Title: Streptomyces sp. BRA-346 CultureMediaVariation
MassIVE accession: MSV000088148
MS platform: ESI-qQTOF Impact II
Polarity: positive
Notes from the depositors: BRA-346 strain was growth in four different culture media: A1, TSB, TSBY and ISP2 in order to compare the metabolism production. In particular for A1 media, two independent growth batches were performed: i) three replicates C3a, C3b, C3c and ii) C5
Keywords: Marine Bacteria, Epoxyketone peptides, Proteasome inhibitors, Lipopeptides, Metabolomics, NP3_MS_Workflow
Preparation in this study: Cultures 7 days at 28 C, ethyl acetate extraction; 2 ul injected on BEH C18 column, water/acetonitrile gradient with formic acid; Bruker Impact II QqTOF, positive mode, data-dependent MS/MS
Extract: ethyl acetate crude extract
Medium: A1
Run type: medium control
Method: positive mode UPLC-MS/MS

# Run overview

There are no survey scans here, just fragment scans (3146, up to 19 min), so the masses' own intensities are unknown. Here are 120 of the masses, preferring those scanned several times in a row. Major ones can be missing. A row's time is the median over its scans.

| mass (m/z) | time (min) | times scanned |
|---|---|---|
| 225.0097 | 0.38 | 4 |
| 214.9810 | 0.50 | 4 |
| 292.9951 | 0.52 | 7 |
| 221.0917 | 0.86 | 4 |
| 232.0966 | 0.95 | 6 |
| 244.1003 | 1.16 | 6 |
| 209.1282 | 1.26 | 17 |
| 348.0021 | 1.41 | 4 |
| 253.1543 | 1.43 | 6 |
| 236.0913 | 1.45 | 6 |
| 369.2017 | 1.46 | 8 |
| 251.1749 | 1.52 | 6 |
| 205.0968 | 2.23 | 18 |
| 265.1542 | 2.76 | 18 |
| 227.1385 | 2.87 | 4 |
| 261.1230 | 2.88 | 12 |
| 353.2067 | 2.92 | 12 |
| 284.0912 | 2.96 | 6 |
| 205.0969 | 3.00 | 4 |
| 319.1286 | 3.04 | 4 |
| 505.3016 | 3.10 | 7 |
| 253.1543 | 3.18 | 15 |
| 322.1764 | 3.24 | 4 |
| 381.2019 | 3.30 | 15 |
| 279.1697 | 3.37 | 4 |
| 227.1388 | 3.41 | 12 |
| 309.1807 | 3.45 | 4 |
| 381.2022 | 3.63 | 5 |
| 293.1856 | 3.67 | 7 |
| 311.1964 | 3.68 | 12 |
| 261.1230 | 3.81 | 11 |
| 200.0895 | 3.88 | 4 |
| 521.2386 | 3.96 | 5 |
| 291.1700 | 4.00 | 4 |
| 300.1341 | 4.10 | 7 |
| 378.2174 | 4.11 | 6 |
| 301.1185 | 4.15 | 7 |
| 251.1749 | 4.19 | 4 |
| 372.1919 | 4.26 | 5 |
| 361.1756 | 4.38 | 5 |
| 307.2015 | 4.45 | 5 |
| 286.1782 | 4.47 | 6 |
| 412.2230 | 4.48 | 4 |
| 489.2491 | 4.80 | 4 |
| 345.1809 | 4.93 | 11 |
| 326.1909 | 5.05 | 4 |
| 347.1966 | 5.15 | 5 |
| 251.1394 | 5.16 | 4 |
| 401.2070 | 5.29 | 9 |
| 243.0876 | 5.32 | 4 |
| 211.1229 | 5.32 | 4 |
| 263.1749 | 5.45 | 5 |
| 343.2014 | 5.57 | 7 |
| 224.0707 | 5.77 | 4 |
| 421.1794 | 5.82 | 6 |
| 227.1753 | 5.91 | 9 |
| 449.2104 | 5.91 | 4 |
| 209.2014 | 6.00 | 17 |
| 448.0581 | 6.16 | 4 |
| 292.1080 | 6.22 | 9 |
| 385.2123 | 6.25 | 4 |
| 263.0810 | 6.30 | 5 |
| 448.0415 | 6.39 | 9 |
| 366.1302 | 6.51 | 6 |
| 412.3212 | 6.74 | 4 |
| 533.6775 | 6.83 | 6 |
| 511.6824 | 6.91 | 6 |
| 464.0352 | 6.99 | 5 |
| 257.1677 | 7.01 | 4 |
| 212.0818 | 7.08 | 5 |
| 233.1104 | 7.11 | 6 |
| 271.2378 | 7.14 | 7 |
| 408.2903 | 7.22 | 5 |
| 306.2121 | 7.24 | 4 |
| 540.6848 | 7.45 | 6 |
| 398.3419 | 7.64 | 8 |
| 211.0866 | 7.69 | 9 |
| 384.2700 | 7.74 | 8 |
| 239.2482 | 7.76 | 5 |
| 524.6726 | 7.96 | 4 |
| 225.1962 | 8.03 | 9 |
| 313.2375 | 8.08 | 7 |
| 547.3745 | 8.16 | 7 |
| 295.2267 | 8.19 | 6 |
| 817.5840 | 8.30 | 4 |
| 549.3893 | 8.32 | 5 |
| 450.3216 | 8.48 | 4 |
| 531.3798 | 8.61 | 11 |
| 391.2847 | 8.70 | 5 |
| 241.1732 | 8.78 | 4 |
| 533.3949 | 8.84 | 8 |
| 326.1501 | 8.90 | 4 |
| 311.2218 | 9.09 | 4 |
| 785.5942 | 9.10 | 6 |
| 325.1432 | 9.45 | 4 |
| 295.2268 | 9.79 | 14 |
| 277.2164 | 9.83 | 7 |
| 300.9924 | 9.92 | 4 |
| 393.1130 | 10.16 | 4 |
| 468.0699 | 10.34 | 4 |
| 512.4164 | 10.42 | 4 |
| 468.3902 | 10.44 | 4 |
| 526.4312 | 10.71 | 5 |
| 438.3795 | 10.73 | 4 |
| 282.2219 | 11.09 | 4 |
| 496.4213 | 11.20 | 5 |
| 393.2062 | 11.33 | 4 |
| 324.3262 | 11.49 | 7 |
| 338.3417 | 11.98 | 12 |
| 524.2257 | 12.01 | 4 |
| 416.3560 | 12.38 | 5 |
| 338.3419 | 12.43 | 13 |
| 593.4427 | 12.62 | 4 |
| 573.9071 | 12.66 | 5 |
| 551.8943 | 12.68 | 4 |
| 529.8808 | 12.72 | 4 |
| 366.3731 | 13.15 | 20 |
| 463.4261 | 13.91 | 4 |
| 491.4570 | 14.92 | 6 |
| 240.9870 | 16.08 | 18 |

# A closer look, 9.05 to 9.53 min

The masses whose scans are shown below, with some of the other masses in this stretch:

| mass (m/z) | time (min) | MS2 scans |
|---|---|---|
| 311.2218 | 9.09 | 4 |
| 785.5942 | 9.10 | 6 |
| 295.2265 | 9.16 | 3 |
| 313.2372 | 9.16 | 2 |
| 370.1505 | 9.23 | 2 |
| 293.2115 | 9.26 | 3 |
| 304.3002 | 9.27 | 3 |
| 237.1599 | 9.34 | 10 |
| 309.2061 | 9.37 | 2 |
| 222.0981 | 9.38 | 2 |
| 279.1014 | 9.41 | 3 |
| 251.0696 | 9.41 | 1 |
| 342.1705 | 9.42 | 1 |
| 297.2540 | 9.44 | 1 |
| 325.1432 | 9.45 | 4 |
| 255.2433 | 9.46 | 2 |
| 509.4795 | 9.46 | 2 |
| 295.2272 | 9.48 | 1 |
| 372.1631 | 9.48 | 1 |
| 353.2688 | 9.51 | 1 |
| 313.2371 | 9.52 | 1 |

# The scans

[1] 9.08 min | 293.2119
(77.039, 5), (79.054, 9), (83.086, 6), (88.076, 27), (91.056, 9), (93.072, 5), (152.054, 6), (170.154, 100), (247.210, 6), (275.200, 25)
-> Ion formula probably C18H29O3+. A better scan would help confirm this. Some main peaks are unassigned, so the spectrum may be mixed.

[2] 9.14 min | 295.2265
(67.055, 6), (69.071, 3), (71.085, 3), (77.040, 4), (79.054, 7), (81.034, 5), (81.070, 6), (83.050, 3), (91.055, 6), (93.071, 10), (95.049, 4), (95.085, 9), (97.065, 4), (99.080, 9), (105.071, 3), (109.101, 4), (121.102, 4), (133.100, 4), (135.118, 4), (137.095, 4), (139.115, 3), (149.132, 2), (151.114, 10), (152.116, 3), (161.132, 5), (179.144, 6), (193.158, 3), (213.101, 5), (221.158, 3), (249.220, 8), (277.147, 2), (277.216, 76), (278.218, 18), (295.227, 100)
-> Composition C18H31O3+; not identified further. Confidence 1.00.
Assigned peaks: 295.227: C18H31O3+ (precursor); 277.216: C18H29O2+ loss of H2O; 179.144: C12H19O+; 135.118: C10H15+; 121.102: C9H13+; 109.101: C8H13+; 105.071: C8H9+; 99.080: C6H11O+; 97.065: C6H9O+; 95.085: C7H11+; 95.049: C6H7O+; 93.071: C7H9+; 91.055: C7H7+; 83.050: C5H7O+; 81.070: C6H9+; 81.034: C5H5O+; 79.054: C6H7+; 71.085: C5H11+; 69.071: C5H9+; 67.055: C5H7+

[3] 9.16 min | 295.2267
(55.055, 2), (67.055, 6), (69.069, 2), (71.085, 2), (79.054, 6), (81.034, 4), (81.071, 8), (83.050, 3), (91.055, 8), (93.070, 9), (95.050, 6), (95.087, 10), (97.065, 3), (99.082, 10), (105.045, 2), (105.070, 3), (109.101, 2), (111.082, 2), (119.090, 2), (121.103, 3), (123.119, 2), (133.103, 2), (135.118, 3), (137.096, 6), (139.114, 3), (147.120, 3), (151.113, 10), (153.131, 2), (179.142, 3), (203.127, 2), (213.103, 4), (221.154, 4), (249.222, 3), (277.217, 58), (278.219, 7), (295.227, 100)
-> Composition C18H31O3+; not identified further. Confidence 1.00.
Assigned peaks: 295.227: C18H31O3+ (precursor); 277.217: C18H29O2+ loss of H2O; 249.222: C17H29O+ loss of CH2O2; 221.154: C14H21O2+ loss of C4H10O; 151.113: C10H15O+; 137.096: C9H13O+; 135.118: C10H15+; 121.103: C9H13+; 105.070: C8H9+; 97.065: C6H9O+; 95.087: C7H11+; 95.050: C6H7O+; 93.070: C7H9+; 91.055: C7H7+; 83.050: C5H7O+; 81.071: C6H9+; 81.034: C5H5O+; 79.054: C6H7+; 67.055: C5H7+

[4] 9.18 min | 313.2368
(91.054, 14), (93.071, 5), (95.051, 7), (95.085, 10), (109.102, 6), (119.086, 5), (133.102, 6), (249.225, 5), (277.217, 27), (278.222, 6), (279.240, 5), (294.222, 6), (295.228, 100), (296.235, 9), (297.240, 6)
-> Composition C18H33O4+; not identified further. Confidence 0.96.
Assigned peaks: 295.228: C18H31O3+ loss of H2O; 277.217: C18H29O2+ loss of 2 H2O; 133.102: C10H13+; 119.086: C9H11+; 109.102: C8H13+; 95.085: C7H11+; 93.071: C7H9+; 91.054: C7H7+

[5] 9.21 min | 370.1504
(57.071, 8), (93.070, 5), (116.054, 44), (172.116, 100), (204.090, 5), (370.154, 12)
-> Ion C18H28NO3S2+, likely [M+H]+ of C18H27NO3S2; structure open. Confidence 0.81.
Assigned peaks: 370.154: C18H28NO3S2+ (precursor); 172.116: C9H18NS+; 93.070: C7H9+

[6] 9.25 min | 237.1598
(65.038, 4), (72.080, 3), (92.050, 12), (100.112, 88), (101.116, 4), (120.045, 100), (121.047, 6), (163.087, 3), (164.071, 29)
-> [M+H]+, C13H20N2O2, CCN(CC)CCOC(=O)c1ccc(N)cc1, Procaine [level 2].
Assigned peaks: 164.071: C9H10NO2+ (piece *CCOC(=O)c1ccc(N)cc1); 120.045: C7H6NO+ (piece *C(=O)c1ccc(N)cc1); 100.112: C6H14N+; 92.050: C6H6N+; 72.080: C4H10N+ (piece *N(CC)CC); 65.038: C5H5+

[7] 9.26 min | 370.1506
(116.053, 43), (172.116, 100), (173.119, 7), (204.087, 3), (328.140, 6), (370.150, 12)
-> Ion C18H28NO3S2+, likely [M+H]+ of C18H27NO3S2; structure open. Confidence 0.81.
Assigned peaks: 370.150: C18H28NO3S2+ (precursor); 328.140: C16H26NO2S2+ loss of C2H2O; 172.116: C9H18NS+; 116.053: C5H10NS+

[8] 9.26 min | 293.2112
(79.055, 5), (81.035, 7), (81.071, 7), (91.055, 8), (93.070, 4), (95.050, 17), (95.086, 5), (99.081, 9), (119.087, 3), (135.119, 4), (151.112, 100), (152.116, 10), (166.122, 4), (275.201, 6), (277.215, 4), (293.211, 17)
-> Composition C18H29O3+; not identified further. Confidence 1.00.
Assigned peaks: 293.211: C18H29O3+ (precursor); 275.201: C18H27O2+ loss of H2O; 151.112: C10H15O+; 99.081: C6H11O+; 95.086: C7H11+; 95.050: C6H7O+; 93.070: C7H9+; 91.055: C7H7+; 81.035: C5H5O+; 79.055: C6H7+

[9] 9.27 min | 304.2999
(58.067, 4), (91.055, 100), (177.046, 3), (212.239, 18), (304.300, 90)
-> [M]+ of C21H38N: Benzododecinium, CCCCCCCCCCCC[N+](C)(C)Cc1ccccc1, or an isomer much like it. Confidence 0.96.
Assigned peaks: 304.300: C21H38N+ (precursor); 212.239: C14H30N+ loss of C7H8; 91.055: C7H7+

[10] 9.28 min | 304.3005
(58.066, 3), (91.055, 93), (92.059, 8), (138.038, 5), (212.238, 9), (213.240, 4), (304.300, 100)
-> [M]+ of C21H38N: Benzododecinium, CCCCCCCCCCCC[N+](C)(C)Cc1ccccc1, or an isomer much like it. Confidence 0.94. Likely class: Benzene and substituted derivatives.
Assigned peaks: 304.300: C21H38N+ (precursor); 212.238: C14H30N+ loss of C7H8; 91.055: C7H7+

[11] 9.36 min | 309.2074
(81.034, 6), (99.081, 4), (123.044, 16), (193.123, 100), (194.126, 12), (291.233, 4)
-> Ion C18H29O4+, likely [M+H]+ of C18H28O4; structure open. Confidence 0.72.
Assigned peaks: 193.123: C12H17O2+; 123.044: C7H7O2+; 99.081: C6H11O+; 81.034: C5H5O+

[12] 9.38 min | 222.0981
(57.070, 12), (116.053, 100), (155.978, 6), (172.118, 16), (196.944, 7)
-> Ion formula probably C9H20NOS2+. Confidence 0.64.
Assigned peaks: 116.053: C5H10NS+; 57.070: C4H9+
Chance of each structure for C9H19NOS2 [M+H]+: 1-ethoxyethyl N,N-diethylcarbamodithioate, CCOC(C)SC(=S)N(CC)CC, p=0.04; 2-hydroxybutyl N,N-diethylcarbamodithioate, CCC(O)CSC(=S)N(CC)CC, p=0.04; CC(C)CC1NC(C)SC(C)S1=O (in silico), p=0.03; not listed, p=0.89

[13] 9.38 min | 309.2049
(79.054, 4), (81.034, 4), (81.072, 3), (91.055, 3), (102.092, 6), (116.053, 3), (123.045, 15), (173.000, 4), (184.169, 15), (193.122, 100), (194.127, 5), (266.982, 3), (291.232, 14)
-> Ion formula probably C18H29O4+. The call may need more than this one scan. Confidence 0.69.
Assigned peaks: 193.122: C12H17O2+; 123.045: C7H7O2+; 81.034: C5H5O+

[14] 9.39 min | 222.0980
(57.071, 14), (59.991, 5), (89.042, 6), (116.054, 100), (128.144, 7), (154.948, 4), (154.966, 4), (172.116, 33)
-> [M+H]+ of C9H19NOS2; best candidate, uncertain: hydroxy N,N-dibutylcarbamodithioate, CCCCN(CCCC)C(=S)SO. Confidence 0.59.
Assigned peaks: 172.116: C9H18NS+ loss of H2OS; 128.144: C8H18N+ loss of CH2OS2; 116.054: C5H10NS+; 89.042: C4H9S+; 59.991: CH2NS+; 57.071: C4H9+
Chance of each structure for C9H19NOS2 [M+H]+: hydroxy N,N-dibutylcarbamodithioate, CCCCN(CCCC)C(=S)SO, p=0.59; not listed, p=0.41

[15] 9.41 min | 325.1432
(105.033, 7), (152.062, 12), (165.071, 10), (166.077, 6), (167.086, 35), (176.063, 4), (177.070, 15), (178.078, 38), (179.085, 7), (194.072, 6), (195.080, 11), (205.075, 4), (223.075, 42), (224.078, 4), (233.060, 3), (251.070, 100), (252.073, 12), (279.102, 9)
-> Ion C20H21O4+, likely [M+H]+ of C20H20O4; structure open. Confidence 0.89.
Assigned peaks: 279.102: C18H15O3+ loss of C2H6O; 251.070: C16H11O3+ loss of C4H10O; 223.075: C15H11O2+; 178.078: C14H10+•; 177.070: C14H9+; 167.086: C13H11+; 165.071: C13H9+; 152.062: C12H8+•; 105.033: C7H5O+

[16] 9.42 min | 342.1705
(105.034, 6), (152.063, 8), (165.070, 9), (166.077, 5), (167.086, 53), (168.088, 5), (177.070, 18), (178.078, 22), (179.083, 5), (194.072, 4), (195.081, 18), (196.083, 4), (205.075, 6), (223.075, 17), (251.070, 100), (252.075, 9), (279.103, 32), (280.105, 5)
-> Comes out with scan 15, and the two masses fit one molecule, C20H20O4, as [M+H]+ there and [M+NH4]+ here. So this ion is probably C20H24NO4+.
Assigned peaks: 279.103: C18H15O3+; 223.075: C15H11O2+; 195.081: C14H11O+; 178.078: C14H10+•; 177.070: C14H9+; 167.086: C13H11+; 165.070: C13H9+; 105.034: C7H5O+

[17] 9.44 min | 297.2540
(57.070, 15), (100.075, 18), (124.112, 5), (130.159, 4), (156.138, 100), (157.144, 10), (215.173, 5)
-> Ranked ion formulas (unconfirmed): C17H33N2O2+, score 0.82. Assuming C17H33N2O2+: assigned product ions: 156.138 C9H18NO+, 130.159 C8H20N+, 124.112 C8H14N+, 100.075 C5H10NO+, 57.070 C4H9+.

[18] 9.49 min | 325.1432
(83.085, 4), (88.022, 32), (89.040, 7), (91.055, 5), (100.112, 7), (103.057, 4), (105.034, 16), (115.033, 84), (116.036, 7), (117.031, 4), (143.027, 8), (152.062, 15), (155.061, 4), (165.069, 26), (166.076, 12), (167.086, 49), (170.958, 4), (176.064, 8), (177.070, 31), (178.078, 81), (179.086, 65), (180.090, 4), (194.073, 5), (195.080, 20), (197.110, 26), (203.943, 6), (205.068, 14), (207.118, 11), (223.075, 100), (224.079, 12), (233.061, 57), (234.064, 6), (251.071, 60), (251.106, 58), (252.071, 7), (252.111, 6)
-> [M+H]+ of C20H20O4; best candidate, uncertain: diethyl (E)-2,3-diphenylbut-2-enedioate, CCOC(=O)C(=C(C(=O)OCC)c1ccccc1)c1ccccc1. Confidence 0.56.
Assigned peaks: 251.106: C17H15O2+ loss of C3H6O2; 251.071: C16H11O3+ loss of C4H10O; 223.075: C15H11O2+; 207.118: C16H15+; 195.080: C14H11O+; 179.086: C14H11+; 178.078: C14H10+•; 177.070: C14H9+; 167.086: C13H11+; 152.062: C12H8+•; 105.034: C7H5O+; 91.055: C7H7+; 83.085: C6H11+
Chance of each structure for C20H20O4 [M+H]+: diethyl (E)-2,3-diphenylbut-2-enedioate, CCOC(=O)C(=C(C(=O)OCC)c1ccccc1)c1ccccc1, p=0.56; not listed, p=0.44

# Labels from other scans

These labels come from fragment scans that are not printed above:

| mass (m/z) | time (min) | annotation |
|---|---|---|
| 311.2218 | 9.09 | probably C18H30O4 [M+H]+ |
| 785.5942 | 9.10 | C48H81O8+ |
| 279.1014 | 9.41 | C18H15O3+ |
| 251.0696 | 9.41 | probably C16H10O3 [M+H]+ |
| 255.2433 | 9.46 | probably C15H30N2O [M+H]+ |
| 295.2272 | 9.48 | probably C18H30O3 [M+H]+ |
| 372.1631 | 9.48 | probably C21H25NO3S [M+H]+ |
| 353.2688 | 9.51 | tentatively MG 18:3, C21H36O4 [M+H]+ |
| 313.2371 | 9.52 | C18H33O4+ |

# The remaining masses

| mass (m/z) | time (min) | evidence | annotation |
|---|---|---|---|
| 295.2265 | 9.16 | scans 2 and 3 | C18H31O3+ |
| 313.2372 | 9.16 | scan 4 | C18H33O4+ |
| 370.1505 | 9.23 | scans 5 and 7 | probably C18H27NO3S2 [M+H]+ |
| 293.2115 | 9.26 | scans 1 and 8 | tentatively C18H29O3+ (the spectrum may be mixed) |
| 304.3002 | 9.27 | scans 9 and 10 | Benzododecinium or an isomer, C21H38N [M]+, usually a lab contaminant |
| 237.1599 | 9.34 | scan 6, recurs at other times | putatively Procaine, C13H20N2O2 [M+H]+ (perhaps background, or a peak's tail) |
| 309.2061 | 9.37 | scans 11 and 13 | probably C18H28O4 [M+H]+ |
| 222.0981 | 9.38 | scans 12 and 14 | tentatively hydroxy N,N-dibutylcarbamodithioate, C9H19NOS2 [M+H]+, usually a lab contaminant |
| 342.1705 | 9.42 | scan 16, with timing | probably [M+NH4]+ of the molecule that gives 325.1432 (tentatively diethyl (E)-2,3-diphenylbut-2-enedioate) |
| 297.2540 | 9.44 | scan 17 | unknown |
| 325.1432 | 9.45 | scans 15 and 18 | tentatively diethyl (E)-2,3-diphenylbut-2-enedioate, C20H20O4 [M+H]+ |
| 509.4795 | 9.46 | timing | probably [2M+H]+ of the molecule that gives 255.2433 (C15H30N2O) |

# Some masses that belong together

- At 9.45 min, 2 masses probably come from one molecule, tentatively diethyl (E)-2,3-diphenylbut-2-enedioate (C20H20O4): 325.1432 [M+H]+ and 342.1705 [M+NH4]+.
- At 9.46 min, 2 masses probably come from one molecule, C15H30N2O: 255.2433 [M+H]+ and 509.4795 [2M+H]+.